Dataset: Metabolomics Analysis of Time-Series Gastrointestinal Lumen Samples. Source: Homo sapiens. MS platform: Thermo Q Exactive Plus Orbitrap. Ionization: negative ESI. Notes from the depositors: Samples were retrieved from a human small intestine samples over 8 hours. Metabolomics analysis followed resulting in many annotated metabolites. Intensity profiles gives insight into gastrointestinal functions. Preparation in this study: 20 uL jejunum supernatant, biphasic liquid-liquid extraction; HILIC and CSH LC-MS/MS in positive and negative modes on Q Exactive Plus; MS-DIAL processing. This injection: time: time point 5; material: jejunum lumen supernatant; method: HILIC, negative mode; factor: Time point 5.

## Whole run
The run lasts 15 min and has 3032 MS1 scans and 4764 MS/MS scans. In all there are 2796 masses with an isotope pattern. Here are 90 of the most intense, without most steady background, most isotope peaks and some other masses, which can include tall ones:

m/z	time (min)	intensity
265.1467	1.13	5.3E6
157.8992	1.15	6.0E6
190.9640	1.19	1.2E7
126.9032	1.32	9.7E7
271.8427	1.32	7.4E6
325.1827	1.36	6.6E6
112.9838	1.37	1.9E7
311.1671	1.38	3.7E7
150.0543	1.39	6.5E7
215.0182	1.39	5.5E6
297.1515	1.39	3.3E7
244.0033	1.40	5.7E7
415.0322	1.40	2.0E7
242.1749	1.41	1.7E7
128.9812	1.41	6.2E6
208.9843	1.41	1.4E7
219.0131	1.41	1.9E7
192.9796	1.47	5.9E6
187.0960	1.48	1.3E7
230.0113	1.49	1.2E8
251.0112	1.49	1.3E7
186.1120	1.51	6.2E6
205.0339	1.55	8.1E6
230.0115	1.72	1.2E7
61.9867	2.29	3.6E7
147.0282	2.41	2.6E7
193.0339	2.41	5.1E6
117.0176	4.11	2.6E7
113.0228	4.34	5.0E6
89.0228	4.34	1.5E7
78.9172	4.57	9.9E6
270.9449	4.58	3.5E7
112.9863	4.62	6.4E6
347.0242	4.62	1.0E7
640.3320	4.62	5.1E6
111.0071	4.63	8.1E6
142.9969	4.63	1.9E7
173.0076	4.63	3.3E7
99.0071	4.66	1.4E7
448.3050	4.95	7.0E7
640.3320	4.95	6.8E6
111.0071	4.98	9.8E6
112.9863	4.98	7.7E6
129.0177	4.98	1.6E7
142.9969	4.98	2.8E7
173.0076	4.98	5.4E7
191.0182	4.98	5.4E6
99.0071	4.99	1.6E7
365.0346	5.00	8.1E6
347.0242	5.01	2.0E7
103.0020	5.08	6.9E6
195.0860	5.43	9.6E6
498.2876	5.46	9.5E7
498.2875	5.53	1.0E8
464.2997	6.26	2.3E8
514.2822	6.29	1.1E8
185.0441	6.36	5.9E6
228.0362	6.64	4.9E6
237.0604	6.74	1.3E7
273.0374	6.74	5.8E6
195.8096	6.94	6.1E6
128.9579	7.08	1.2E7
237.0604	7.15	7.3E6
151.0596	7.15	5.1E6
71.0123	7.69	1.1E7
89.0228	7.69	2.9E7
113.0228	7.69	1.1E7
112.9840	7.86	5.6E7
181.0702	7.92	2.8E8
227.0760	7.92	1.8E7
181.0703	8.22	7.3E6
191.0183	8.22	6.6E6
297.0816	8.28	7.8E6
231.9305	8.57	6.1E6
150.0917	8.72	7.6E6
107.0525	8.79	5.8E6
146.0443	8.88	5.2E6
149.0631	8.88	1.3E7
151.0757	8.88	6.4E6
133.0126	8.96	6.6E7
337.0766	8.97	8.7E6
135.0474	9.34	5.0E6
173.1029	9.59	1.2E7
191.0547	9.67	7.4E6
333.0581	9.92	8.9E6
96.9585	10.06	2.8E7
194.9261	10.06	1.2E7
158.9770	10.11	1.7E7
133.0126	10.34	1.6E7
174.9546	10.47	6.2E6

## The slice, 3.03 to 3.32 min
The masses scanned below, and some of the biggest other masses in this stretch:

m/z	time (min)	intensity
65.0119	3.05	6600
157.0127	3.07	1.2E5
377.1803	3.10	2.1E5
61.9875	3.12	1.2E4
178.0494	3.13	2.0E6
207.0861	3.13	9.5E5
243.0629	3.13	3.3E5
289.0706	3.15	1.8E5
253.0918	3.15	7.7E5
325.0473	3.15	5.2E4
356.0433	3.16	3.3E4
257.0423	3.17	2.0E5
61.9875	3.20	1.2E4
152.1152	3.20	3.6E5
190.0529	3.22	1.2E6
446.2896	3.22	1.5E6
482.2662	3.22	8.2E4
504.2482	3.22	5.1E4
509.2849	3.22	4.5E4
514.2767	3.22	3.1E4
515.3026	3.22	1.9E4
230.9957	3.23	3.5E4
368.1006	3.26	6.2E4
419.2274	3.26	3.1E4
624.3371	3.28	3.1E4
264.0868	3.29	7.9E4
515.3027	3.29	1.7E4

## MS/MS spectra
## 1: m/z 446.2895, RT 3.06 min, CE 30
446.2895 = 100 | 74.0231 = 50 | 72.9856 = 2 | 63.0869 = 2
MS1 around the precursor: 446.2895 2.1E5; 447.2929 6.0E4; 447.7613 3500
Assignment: Best ion formula, uncertain: C26H40NO5-. (p = 0.58).
Peaks:
- 74.0231 C2H4NO2-
- 446.2895 C26H40NO5- precursor
Candidates for C26H41NO5 [M-H]-, with the chance of each:
- CC(CCC(=O)NCC(=O)O)C1CCC2C3CCC4CC(O)CCC4(C)C3CC(=O)C12C (in silico): 9%
- 7-oxo-glycolithocholate, CC(CCC(=O)NCC(=O)O)C1CCC2C3C(=O)CC4CC(O)CCC4(C)C3CCC12C: 8%
- none of these: 83%

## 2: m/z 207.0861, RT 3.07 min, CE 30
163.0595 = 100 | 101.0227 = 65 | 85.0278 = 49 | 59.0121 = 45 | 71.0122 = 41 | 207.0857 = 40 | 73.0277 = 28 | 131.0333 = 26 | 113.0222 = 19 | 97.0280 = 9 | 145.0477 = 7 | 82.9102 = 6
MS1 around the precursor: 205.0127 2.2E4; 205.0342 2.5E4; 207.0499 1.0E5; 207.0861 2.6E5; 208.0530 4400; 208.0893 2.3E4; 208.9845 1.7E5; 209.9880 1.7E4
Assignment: C8H15O6-; most likely C8H16O6 as [M-H]-. No structure assigned. (p = 0.96).
Peaks:
- 59.0121 C2H3O2- (loss of C6H12O4)
- 71.0122 C3H3O2- (loss of C5H12O4)
- 73.0277 C3H5O2- (loss of C5H10O4)
- 85.0278 C4H5O2- (loss of C4H10O4)
- 97.0280 C5H5O2-
- 101.0227 C4H5O3- (loss of C4H10O3)
- 113.0222 C5H5O3-
- 131.0333 C5H7O4- (loss of C3H8O2)
- 145.0477 C6H9O4- (loss of C2H6O2)
- 163.0595 C6H11O5- (loss of C2H4O)
- 207.0857 C8H15O6- precursor
Candidates for C8H16O6 [M-H]-, with the chance of each:
- 6-ethenoxyhexane-1,2,3,4,5-pentol, C=COCC(O)C(O)C(O)C(O)CO: 44%
- CC1OCC(O)C(C(O)C(O)CO)O1: 4%
- 1-(1,3-dioxolan-2-yl)pentane-1,2,3,4-tetrol, CC(O)C(O)C(O)C(O)C1OCCO1: 3%
- none of these: 49%

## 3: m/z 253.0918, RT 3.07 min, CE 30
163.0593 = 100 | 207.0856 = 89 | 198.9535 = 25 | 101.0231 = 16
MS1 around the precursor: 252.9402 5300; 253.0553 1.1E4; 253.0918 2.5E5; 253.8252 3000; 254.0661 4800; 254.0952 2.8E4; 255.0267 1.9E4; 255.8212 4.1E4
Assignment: Elutes with scan 2, and together they fit one molecule, C8H16O6, as [M-H]- there and [M+HCOO]- here. The ion is then C9H17O8-.
Peaks:
- 101.0231 C4H5O3- (loss of C5H12O5)
- 163.0593 C6H11O5- (loss of C3H6O3)
- 207.0856 C8H15O6- (loss of CH2O2)

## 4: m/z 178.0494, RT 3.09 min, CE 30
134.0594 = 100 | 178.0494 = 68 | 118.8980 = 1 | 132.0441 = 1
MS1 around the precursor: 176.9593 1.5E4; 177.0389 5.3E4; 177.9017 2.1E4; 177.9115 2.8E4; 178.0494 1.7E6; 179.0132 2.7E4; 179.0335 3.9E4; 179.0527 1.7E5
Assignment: [M-H]- of C9H9NO3, probably Hippuric acid, O=C(O)CNC(=O)c1ccccc1. (p = 0.85).
Peaks:
- 134.0594 C8H8NO- (loss of CO2)
- 178.0494 C9H8NO3- precursor
Candidates for C9H9NO3 [M-H]-, with the chance of each:
- Hippuric acid, O=C(O)CNC(=O)c1ccccc1: 85%
- none of these: 15%

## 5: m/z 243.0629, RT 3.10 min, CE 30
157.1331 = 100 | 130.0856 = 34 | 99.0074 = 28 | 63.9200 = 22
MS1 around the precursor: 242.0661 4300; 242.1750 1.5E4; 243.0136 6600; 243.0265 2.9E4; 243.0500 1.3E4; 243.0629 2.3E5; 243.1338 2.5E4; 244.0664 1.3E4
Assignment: Appears at about the same time as scan 2, and together they fit one molecule, C8H16O6, as [M-H]- there and [M+Cl]- here. The ion is then C8H16ClO6-.

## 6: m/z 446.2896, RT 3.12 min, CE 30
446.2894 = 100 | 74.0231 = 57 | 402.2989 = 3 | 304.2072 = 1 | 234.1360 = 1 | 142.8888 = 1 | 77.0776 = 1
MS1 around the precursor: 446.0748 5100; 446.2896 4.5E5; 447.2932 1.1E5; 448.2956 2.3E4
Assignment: Best ion formula, uncertain: C26H40NO5-. (p = 0.62).
Peaks:
- 74.0231 C2H4NO2-
- 402.2989 C25H40NO3- (loss of CO2)
- 446.2894 C26H40NO5- precursor
Candidates for C26H41NO5 [M-H]-, with the chance of each:
- 7-oxo-glycolithocholate, CC(CCC(=O)NCC(=O)O)C1CCC2C3C(=O)CC4CC(O)CCC4(C)C3CCC12C: 21%
- CC(CCC(=O)NCC(=O)O)C1CCC2C3CCC4CC(=O)CCC4(C)C3CC(O)C12C (in silico): 4%
- none of these: 75%

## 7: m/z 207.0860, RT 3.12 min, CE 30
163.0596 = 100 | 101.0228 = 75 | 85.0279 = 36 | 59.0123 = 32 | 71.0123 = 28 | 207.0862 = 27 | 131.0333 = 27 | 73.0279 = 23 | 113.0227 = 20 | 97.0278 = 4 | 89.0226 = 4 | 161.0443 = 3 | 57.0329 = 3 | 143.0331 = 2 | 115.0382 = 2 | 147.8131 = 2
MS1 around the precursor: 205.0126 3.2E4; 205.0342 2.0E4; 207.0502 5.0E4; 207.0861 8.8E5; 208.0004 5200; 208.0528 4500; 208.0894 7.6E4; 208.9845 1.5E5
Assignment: C8H15O6-; most likely C8H16O6 as [M-H]-. No structure assigned. (p = 0.96).
Peaks:
- 59.0123 C2H3O2- (loss of C6H12O4)
- 71.0123 C3H3O2- (loss of C5H12O4)
- 73.0279 C3H5O2- (loss of C5H10O4)
- 85.0279 C4H5O2- (loss of C4H10O4)
- 97.0278 C5H5O2-
- 101.0228 C4H5O3- (loss of C4H10O3)
- 113.0227 C5H5O3-
- 131.0333 C5H7O4- (loss of C3H8O2)
- 163.0596 C6H11O5- (loss of C2H4O)
- 207.0862 C8H15O6- precursor
Candidates for C8H16O6 [M-H]-, with the chance of each:
- 6-ethenoxyhexane-1,2,3,4,5-pentol, C=COCC(O)C(O)C(O)C(O)CO: 44%
- CC1OCC(O)C(C(O)C(O)CO)O1: 4%
- 1-(1,3-dioxolan-2-yl)pentane-1,2,3,4-tetrol, CC(O)C(O)C(O)C(O)C1OCCO1: 3%
- none of these: 49%

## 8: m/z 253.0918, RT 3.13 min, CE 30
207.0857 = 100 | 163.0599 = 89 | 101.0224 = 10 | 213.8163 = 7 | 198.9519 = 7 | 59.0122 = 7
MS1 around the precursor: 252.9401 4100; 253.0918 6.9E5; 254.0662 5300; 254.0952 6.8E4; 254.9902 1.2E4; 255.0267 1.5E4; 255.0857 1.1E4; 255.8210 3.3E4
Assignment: Elutes with scan 2, and together they fit one molecule, C8H16O6, as [M-H]- there and [M+HCOO]- here. So this ion is probably C9H17O8-.
Peaks:
- 59.0122 C2H3O2- (loss of C7H14O6)
- 101.0224 C4H5O3- (loss of C5H12O5)
- 163.0599 C6H11O5- (loss of C3H6O3)
- 207.0857 C8H15O6- (loss of CH2O2)

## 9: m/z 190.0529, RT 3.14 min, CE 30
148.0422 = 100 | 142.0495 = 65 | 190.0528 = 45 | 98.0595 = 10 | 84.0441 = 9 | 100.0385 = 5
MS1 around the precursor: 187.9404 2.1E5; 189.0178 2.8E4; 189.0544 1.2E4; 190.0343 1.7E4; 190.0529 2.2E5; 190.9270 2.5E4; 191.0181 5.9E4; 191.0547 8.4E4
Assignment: [M-H]- of N-acetyl-dl-methionine (C7H13NO3S); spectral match. CSCCC(N=C(C)O)C(=O)O.
Peaks:
- 84.0441 C4H6NO- (loss of C3H6O2S)
- 98.0595 C5H8NO- (loss of C2H4O2S)
- 100.0385 C4H6NO2- (loss of C3H6OS)
- 142.0495 C6H8NO3- (loss of CH4S)
- 148.0422 C5H10NO2S- (loss of C2H2O)
- 190.0528 C7H12NO3S- precursor

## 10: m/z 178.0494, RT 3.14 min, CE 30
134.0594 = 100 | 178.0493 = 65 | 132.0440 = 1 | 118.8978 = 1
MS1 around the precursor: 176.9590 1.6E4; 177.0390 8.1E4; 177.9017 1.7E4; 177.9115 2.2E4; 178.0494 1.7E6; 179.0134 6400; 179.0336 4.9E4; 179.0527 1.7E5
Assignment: [M-H]- of C9H9NO3, probably Hippuric acid, O=C(O)CNC(=O)c1ccccc1. (p = 0.85).
Peaks:
- 134.0594 C8H8NO- (loss of CO2)
- 178.0493 C9H8NO3- precursor
Candidates for C9H9NO3 [M-H]-, with the chance of each:
- Hippuric acid, O=C(O)CNC(=O)c1ccccc1: 85%
- none of these: 15%

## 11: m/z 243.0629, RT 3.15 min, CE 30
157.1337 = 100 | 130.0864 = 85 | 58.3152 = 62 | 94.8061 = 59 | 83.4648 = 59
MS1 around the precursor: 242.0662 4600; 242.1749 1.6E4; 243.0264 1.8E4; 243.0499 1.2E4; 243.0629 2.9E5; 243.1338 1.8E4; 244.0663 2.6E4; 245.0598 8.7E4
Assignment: Comes out with scan 2, and the two masses fit one molecule, C8H16O6, as [M-H]- there and [M+Cl]- here. That would make the ion C8H16ClO6-.

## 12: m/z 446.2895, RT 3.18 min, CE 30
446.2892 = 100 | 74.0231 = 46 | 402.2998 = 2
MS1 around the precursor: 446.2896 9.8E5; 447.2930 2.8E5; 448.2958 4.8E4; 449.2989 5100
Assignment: Best ion formula, uncertain: C26H40NO5-. (p = 0.62).
Peaks:
- 74.0231 C2H4NO2-
- 402.2998 C25H40NO3- (loss of CO2)
- 446.2892 C26H40NO5- precursor
Candidates for C26H41NO5 [M-H]-, with the chance of each:
- 7-oxo-glycolithocholate, CC(CCC(=O)NCC(=O)O)C1CCC2C3C(=O)CC4CC(O)CCC4(C)C3CCC12C: 21%
- CC(CCC(=O)NCC(=O)O)C1CCC2C3CCC4CC(=O)CCC4(C)C3CC(O)C12C (in silico): 4%
- none of these: 75%

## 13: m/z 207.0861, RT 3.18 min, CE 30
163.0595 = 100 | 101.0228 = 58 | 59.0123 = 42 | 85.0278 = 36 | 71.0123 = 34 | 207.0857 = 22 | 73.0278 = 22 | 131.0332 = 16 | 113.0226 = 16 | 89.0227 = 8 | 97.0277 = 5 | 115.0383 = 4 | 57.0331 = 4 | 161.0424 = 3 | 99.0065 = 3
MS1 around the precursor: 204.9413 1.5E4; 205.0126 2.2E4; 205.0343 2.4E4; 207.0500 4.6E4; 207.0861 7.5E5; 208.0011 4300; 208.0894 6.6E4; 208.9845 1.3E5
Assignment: C8H15O6-; most likely C8H16O6 as [M-H]-. No structure assigned. (p = 0.96).
Peaks:
- 59.0123 C2H3O2- (loss of C6H12O4)
- 71.0123 C3H3O2- (loss of C5H12O4)
- 73.0278 C3H5O2- (loss of C5H10O4)
- 85.0278 C4H5O2- (loss of C4H10O4)
- 89.0227 C3H5O3- (loss of C5H10O3)
- 97.0277 C5H5O2-
- 101.0228 C4H5O3- (loss of C4H10O3)
- 113.0226 C5H5O3-
- 115.0383 C5H7O3- (loss of C3H8O3)
- 131.0332 C5H7O4- (loss of C3H8O2)
- 163.0595 C6H11O5- (loss of C2H4O)
- 207.0857 C8H15O6- precursor
Candidates for C8H16O6 [M-H]-, with the chance of each:
- 6-ethenoxyhexane-1,2,3,4,5-pentol, C=COCC(O)C(O)C(O)C(O)CO: 44%
- CC1OCC(O)C(C(O)C(O)CO)O1: 4%
- 1-(1,3-dioxolan-2-yl)pentane-1,2,3,4-tetrol, CC(O)C(O)C(O)C(O)C1OCCO1: 3%
- none of these: 49%

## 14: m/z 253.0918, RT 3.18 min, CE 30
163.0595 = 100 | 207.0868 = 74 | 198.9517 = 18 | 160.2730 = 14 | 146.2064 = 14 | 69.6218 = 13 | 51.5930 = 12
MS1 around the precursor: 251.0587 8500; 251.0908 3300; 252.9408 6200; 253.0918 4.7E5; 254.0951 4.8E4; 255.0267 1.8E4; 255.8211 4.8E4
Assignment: Comes out with scan 2, and together they fit one molecule, C8H16O6, as [M-H]- there and [M+HCOO]- here. So this ion is probably C9H17O8-.
Peaks:
- 163.0595 C6H11O5- (loss of C3H6O3)
- 207.0868 C8H15O6- (loss of CH2O2)

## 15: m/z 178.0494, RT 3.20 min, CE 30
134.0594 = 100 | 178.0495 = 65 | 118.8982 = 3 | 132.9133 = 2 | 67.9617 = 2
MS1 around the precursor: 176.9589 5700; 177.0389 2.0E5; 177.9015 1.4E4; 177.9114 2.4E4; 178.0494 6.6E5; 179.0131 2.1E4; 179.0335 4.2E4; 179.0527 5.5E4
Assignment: C9H8NO3-; most likely C9H9NO3 as [M-H]-. No structure assigned. (p = 0.77).
Peaks:
- 134.0594 C8H8NO- (loss of CO2)
- 178.0495 C9H8NO3- precursor
Candidates for C9H9NO3 [M-H]-, with the chance of each:
- 4-Acetamidobenzoic acid, CC(=O)Nc1ccc(C(=O)O)cc1: 34%
- Hippuric acid, O=C(O)CNC(=O)c1ccccc1: 3%
- none of these: 63%

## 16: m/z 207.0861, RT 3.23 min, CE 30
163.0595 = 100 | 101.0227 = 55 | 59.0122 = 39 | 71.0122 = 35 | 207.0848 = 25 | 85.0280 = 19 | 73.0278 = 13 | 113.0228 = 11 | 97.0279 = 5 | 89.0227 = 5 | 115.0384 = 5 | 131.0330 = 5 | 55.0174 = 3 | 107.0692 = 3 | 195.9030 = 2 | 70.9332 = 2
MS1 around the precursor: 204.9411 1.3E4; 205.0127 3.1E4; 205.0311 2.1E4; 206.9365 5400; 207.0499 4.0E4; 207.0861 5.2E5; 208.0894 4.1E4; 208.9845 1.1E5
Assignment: C8H15O6-; most likely C8H16O6 as [M-H]-. No structure assigned. (p = 0.96).
Peaks:
- 59.0122 C2H3O2- (loss of C6H12O4)
- 71.0122 C3H3O2- (loss of C5H12O4)
- 73.0278 C3H5O2- (loss of C5H10O4)
- 85.0280 C4H5O2- (loss of C4H10O4)
- 89.0227 C3H5O3- (loss of C5H10O3)
- 97.0279 C5H5O2-
- 101.0227 C4H5O3- (loss of C4H10O3)
- 113.0228 C5H5O3-
- 115.0384 C5H7O3- (loss of C3H8O3)
- 131.0330 C5H7O4- (loss of C3H8O2)
- 163.0595 C6H11O5- (loss of C2H4O)
- 207.0848 C8H15O6- precursor
Candidates for C8H16O6 [M-H]-, with the chance of each:
- 6-ethenoxyhexane-1,2,3,4,5-pentol, C=COCC(O)C(O)C(O)C(O)CO: 44%
- CC1OCC(O)C(C(O)C(O)CO)O1: 4%
- 1-(1,3-dioxolan-2-yl)pentane-1,2,3,4-tetrol, CC(O)C(O)C(O)C(O)C1OCCO1: 3%
- none of these: 49%

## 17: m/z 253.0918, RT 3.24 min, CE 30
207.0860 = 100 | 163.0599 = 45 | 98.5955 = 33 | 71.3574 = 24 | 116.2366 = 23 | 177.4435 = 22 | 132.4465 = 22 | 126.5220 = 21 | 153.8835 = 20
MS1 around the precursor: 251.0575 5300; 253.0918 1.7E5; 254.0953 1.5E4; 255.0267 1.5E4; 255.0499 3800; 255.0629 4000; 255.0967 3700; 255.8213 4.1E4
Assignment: Elutes with scan 2, and the two masses fit one molecule, C8H16O6, as [M-H]- there and [M+HCOO]- here. That would make the ion C9H17O8-.

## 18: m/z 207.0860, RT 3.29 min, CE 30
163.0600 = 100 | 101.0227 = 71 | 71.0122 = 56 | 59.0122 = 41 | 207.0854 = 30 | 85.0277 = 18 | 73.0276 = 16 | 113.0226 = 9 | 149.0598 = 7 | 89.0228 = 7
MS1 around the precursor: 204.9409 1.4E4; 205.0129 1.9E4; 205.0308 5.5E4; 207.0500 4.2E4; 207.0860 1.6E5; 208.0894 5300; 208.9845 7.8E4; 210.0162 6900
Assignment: C8H15O6-; most likely C8H16O6 as [M-H]-. No structure assigned. (p = 0.96).
Peaks:
- 59.0122 C2H3O2- (loss of C6H12O4)
- 71.0122 C3H3O2- (loss of C5H12O4)
- 73.0276 C3H5O2- (loss of C5H10O4)
- 85.0277 C4H5O2- (loss of C4H10O4)
- 89.0228 C3H5O3- (loss of C5H10O3)
- 101.0227 C4H5O3- (loss of C4H10O3)
- 113.0226 C5H5O3-
- 163.0600 C6H11O5- (loss of C2H4O)
- 207.0854 C8H15O6- precursor
Candidates for C8H16O6 [M-H]-, with the chance of each:
- 6-ethenoxyhexane-1,2,3,4,5-pentol, C=COCC(O)C(O)C(O)C(O)CO: 44%
- CC1OCC(O)C(C(O)C(O)CO)O1: 4%
- 1-(1,3-dioxolan-2-yl)pentane-1,2,3,4-tetrol, CC(O)C(O)C(O)C(O)C1OCCO1: 3%
- none of these: 49%

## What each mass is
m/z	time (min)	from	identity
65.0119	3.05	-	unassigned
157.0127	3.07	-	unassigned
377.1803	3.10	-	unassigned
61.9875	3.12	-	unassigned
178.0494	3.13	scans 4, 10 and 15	likely Hippuric acid, C9H9NO3 [M-H]-
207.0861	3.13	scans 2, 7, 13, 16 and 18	probably C8H16O6 [M-H]-
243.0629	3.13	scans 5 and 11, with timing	probably [M+Cl]- of the molecule that gives 207.0861 (C8H16O6)
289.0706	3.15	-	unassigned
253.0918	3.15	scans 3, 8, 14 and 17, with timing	probably [M+HCOO]- of the molecule that gives 207.0861 (C8H16O6)
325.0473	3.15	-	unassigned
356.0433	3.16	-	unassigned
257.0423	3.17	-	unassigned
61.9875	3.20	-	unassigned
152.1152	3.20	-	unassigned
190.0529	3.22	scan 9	putatively N-acetyl-dl-methionine, C7H13NO3S [M-H]-
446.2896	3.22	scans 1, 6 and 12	tentatively C26H40NO5-, which with 482.2662, 509.2849 and 514.2767 fits [M-H]- of C26H41NO5
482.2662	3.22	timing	probably [M+Cl]- of the molecule that gives 446.2896 (tentatively C26H41NO5)
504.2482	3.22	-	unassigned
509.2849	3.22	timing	probably [M+NO3]- of the molecule that gives 446.2896 (tentatively C26H41NO5)
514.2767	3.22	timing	probably [M-H+HCOONa]- of the molecule that gives 446.2896 (tentatively C26H41NO5)
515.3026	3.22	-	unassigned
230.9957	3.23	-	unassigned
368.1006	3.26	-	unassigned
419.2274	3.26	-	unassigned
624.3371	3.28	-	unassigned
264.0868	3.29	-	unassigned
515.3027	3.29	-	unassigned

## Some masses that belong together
- At 3.13 min, 3 masses probably come from one molecule, C8H16O6: 207.0861 [M-H]-, 253.0918 [M+HCOO]- and 243.0629 [M+Cl]-.
- At 3.22 min, 4 masses probably come from one molecule, C26H41NO5: 446.2896 [M-H]-, 482.2662 [M+Cl]-, 509.2849 [M+NO3]- and 514.2767 [M-H+HCOONa]-.